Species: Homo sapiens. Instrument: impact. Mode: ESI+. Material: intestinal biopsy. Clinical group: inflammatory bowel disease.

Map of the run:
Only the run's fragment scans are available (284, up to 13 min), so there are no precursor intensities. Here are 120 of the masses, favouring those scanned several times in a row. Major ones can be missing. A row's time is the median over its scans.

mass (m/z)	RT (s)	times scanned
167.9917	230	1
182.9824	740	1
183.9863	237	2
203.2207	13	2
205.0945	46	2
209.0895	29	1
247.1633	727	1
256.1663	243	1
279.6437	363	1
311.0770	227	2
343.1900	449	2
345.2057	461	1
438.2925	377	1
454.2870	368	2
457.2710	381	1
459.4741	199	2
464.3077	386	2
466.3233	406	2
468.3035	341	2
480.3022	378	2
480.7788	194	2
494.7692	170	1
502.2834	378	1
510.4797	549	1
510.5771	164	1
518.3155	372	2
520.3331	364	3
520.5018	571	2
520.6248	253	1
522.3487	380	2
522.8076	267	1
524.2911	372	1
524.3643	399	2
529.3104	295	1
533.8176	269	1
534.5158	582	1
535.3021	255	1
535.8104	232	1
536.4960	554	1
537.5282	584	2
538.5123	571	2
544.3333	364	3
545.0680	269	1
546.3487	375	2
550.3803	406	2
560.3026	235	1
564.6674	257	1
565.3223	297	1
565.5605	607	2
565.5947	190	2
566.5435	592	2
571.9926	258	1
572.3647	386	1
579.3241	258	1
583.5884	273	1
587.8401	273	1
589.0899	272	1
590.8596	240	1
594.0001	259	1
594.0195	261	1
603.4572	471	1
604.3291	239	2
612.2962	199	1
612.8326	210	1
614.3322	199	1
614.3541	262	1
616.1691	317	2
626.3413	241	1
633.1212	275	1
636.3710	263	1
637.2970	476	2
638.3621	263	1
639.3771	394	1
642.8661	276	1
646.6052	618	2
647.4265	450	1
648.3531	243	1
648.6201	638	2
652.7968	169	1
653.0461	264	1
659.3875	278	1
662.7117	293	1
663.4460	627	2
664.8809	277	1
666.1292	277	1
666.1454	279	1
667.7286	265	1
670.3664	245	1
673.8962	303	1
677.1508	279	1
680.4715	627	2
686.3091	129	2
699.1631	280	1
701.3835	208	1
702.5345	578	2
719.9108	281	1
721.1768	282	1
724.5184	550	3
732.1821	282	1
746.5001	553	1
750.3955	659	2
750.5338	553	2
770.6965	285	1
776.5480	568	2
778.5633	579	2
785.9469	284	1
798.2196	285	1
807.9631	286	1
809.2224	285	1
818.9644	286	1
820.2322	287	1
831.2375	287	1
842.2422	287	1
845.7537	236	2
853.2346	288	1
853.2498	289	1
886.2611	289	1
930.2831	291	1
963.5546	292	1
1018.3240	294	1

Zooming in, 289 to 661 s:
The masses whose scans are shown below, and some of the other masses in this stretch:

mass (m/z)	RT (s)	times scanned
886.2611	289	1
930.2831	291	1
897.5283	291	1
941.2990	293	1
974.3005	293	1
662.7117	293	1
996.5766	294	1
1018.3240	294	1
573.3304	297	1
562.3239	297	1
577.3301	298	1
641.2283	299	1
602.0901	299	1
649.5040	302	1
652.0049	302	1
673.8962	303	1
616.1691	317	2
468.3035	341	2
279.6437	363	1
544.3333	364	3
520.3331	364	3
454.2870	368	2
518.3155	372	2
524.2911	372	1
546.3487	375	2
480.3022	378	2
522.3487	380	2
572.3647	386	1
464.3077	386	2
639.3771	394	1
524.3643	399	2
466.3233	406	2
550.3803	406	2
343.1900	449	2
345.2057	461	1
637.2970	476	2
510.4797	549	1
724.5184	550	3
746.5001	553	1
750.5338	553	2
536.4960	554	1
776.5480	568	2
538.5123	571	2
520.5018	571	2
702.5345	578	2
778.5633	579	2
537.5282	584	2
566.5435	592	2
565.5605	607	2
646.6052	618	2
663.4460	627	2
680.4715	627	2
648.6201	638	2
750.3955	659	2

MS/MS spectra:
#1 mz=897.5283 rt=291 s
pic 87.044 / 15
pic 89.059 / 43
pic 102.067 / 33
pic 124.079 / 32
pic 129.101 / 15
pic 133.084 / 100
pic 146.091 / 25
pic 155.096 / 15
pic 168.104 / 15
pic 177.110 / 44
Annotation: Low-mass fragments fit 89.059 C4H9O2+, 87.044 C4H7O2+.

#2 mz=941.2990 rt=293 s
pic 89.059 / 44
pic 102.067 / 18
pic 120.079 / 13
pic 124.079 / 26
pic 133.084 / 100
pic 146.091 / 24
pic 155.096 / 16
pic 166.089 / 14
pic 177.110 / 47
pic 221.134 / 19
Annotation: Low-mass fragments fit 89.059 C4H9O2+.

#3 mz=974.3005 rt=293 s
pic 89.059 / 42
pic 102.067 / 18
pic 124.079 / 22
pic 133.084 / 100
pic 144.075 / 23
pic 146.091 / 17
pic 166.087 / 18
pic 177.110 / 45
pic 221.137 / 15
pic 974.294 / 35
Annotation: Low-mass fragments fit 89.059 C4H9O2+.

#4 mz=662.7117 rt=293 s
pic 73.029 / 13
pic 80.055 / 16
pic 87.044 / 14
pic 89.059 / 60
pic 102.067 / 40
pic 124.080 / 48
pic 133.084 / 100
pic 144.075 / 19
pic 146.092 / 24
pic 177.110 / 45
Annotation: Low-mass fragments fit 89.059 C4H9O2+, 87.044 C4H7O2+, 73.029 C3H5O2+.

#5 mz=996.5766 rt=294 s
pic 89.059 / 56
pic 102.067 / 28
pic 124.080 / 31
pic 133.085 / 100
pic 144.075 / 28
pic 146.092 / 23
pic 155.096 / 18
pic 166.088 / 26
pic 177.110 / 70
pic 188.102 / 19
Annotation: Low-mass fragments fit 89.059 C4H9O2+.

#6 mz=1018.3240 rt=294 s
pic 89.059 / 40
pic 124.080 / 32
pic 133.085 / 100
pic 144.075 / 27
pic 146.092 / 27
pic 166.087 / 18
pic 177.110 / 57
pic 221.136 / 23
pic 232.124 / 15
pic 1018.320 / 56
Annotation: Low-mass fragments fit 144.075 C5H10N3O2+, 89.059 C4H9O2+.

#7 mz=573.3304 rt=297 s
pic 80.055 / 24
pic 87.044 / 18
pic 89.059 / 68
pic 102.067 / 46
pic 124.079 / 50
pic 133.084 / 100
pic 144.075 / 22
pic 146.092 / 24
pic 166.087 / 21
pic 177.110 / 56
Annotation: Low-mass fragments fit 89.059 C4H9O2+, 87.044 C4H7O2+.

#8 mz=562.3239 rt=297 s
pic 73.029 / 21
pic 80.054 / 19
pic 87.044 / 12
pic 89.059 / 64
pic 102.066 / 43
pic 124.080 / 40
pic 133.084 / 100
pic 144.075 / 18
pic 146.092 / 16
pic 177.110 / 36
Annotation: Low-mass fragments fit 89.059 C4H9O2+, 87.044 C4H7O2+, 73.029 C3H5O2+.

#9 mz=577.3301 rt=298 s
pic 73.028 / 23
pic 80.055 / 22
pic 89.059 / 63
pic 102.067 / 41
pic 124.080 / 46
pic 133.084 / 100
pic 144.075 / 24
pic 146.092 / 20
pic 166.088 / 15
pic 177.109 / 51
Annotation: Low-mass fragments fit 89.059 C4H9O2+, 73.028 C3H5O2+.

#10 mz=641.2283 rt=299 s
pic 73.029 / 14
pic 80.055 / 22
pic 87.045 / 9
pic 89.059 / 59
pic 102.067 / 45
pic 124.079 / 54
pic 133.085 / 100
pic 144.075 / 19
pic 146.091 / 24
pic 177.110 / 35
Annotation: Low-mass fragments fit 89.059 C4H9O2+, 87.045 C4H7O2+, 73.029 C3H5O2+.

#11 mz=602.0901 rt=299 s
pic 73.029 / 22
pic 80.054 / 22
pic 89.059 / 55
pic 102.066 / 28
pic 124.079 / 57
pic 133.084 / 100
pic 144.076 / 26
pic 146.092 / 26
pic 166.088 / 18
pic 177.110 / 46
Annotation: Low-mass fragments fit 89.059 C4H9O2+, 73.029 C3H5O2+.

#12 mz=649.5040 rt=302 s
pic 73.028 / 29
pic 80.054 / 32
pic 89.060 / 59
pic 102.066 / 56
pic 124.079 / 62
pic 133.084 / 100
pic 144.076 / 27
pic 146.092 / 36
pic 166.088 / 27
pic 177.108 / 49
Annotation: Low-mass fragments fit 89.060 C4H9O2+, 73.028 C3H5O2+.

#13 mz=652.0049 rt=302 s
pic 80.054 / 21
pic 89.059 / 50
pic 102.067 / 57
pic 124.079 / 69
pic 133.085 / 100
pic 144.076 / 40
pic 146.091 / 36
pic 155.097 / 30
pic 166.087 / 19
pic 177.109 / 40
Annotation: Low-mass fragments fit 89.059 C4H9O2+.

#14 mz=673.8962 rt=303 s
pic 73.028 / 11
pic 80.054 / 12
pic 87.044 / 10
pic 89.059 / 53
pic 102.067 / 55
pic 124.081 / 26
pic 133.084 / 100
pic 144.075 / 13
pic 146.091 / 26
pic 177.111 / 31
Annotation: Low-mass fragments fit 144.075 C5H10N3O2+, 89.059 C4H9O2+, 87.044 C4H7O2+, 73.028 C3H5O2+.

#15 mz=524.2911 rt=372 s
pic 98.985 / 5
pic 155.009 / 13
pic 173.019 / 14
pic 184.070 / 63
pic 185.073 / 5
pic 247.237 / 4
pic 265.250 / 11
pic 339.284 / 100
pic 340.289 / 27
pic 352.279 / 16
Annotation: A weak lead: LPS 18:1, C24H46NO9P, [M+H]+. Confidence 0.65.
Assigned peaks: 98.985 H4O4P+; 155.009 C3H8O5P+; 173.019 C3H10O6P+; 265.250 C18H33O+

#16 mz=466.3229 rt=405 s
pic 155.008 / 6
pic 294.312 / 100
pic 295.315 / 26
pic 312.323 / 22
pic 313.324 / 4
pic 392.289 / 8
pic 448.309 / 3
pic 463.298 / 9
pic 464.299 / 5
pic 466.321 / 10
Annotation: Probably LPE O-18:1, C23H48NO6P, as [M+H]+. A better scan would help confirm this. Confidence 0.81.
Assigned peaks: 294.312 C20H40N+; 312.323 C20H42NO+; 392.289 C20H43NO4P+ (C3H6O2 lost)

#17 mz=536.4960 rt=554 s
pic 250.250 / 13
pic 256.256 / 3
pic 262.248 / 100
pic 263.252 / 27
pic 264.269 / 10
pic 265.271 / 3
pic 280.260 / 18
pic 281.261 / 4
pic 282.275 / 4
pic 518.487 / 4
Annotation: Composition C34H66NO3+; not identified further. A better scan would help confirm this. Some main peaks are unassigned, so the spectrum may be mixed.

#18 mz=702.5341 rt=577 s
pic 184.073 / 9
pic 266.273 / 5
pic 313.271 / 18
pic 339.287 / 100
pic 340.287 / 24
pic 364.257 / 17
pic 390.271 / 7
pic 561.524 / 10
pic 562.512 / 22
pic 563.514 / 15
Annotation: Ion formula probably C39H77NO7P+. A better scan would help confirm this. Confidence 0.81.
Assigned peaks: 184.073 C5H15NO4P+; 313.271 C19H37O3+; 339.287 C21H39O3+; 340.287 C20H38NO3+; 364.257 C18H39NO4P+; 561.524 C37H69O3+; 563.514 C33H72O4P+

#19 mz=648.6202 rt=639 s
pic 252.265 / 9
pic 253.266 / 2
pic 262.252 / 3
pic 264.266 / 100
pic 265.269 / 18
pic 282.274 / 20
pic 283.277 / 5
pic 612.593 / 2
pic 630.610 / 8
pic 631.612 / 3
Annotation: A weak lead: Cer 42:2;O2, C42H81NO3, [M+H]+. Confidence 0.61.
Assigned peaks: 252.265 C17H34N+; 264.266 C18H34N+; 630.610 C42H80NO2+ (H2O lost)

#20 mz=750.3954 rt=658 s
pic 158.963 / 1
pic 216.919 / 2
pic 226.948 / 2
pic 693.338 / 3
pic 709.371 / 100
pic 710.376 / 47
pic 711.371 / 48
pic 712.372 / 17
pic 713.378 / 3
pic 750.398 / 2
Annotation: Ranked ion formulas (unconfirmed): C34H66KNO12P+, score 0.32.

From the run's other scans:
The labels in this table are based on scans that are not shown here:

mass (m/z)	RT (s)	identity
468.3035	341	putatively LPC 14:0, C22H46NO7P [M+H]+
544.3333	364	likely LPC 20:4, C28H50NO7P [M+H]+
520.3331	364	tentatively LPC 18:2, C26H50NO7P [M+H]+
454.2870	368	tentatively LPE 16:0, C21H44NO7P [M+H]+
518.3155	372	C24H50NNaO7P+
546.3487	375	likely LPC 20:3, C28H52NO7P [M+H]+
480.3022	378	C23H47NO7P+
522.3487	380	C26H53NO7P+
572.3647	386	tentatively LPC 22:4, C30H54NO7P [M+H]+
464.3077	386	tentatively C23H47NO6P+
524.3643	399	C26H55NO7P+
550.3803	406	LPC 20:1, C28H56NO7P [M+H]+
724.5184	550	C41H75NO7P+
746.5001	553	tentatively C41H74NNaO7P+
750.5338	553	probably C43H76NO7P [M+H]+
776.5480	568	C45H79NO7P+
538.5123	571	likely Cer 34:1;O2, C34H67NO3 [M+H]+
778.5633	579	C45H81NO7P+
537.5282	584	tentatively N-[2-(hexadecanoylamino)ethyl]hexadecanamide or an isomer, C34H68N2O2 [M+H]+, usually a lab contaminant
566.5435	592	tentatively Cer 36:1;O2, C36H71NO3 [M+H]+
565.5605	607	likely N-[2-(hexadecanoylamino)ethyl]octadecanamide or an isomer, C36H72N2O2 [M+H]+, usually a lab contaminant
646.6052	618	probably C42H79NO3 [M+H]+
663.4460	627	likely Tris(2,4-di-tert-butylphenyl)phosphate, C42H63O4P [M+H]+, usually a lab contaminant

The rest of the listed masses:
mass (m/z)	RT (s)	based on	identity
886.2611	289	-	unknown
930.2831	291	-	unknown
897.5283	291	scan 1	unknown
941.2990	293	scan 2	unknown
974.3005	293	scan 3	unknown
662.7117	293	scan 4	unknown
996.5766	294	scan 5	unknown
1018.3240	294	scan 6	unknown
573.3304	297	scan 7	unknown
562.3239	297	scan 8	unknown
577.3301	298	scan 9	unknown
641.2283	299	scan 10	unknown
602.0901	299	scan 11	unknown
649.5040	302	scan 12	unknown
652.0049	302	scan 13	unknown
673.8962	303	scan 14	unknown
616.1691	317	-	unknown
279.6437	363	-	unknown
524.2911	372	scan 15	tentatively LPS 18:1, C24H46NO9P [M+H]+
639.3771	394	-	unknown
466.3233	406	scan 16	likely LPE O-18:1, C23H48NO6P [M+H]+
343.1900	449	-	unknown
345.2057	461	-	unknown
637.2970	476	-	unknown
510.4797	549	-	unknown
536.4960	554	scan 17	probably C34H66NO3+ (the spectrum may be mixed)
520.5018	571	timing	probably [M+H-H2O]+ of the molecule that gives 538.5123 (likely Cer 34:1;O2)
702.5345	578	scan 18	tentatively C39H77NO7P+
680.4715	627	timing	probably [M+NH4]+ of the molecule that gives 663.4460 (likely Tris(2,4-di-tert-butylphenyl)phosphate), usually a lab contaminant
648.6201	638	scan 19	tentatively Cer 42:2;O2, C42H81NO3 [M+H]+
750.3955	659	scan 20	unknown

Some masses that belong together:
- At 571 s, 2 masses probably come from one molecule, likely Cer 34:1;O2 (C34H67NO3): 538.5123 [M+H]+ and 520.5018 [M+H-H2O]+.
- At 627 s, 2 masses probably come from one molecule, likely Tris(2,4-di-tert-butylphenyl)phosphate (C42H63O4P), usually a lab contaminant: 663.4460 [M+H]+ and 680.4715 [M+NH4]+.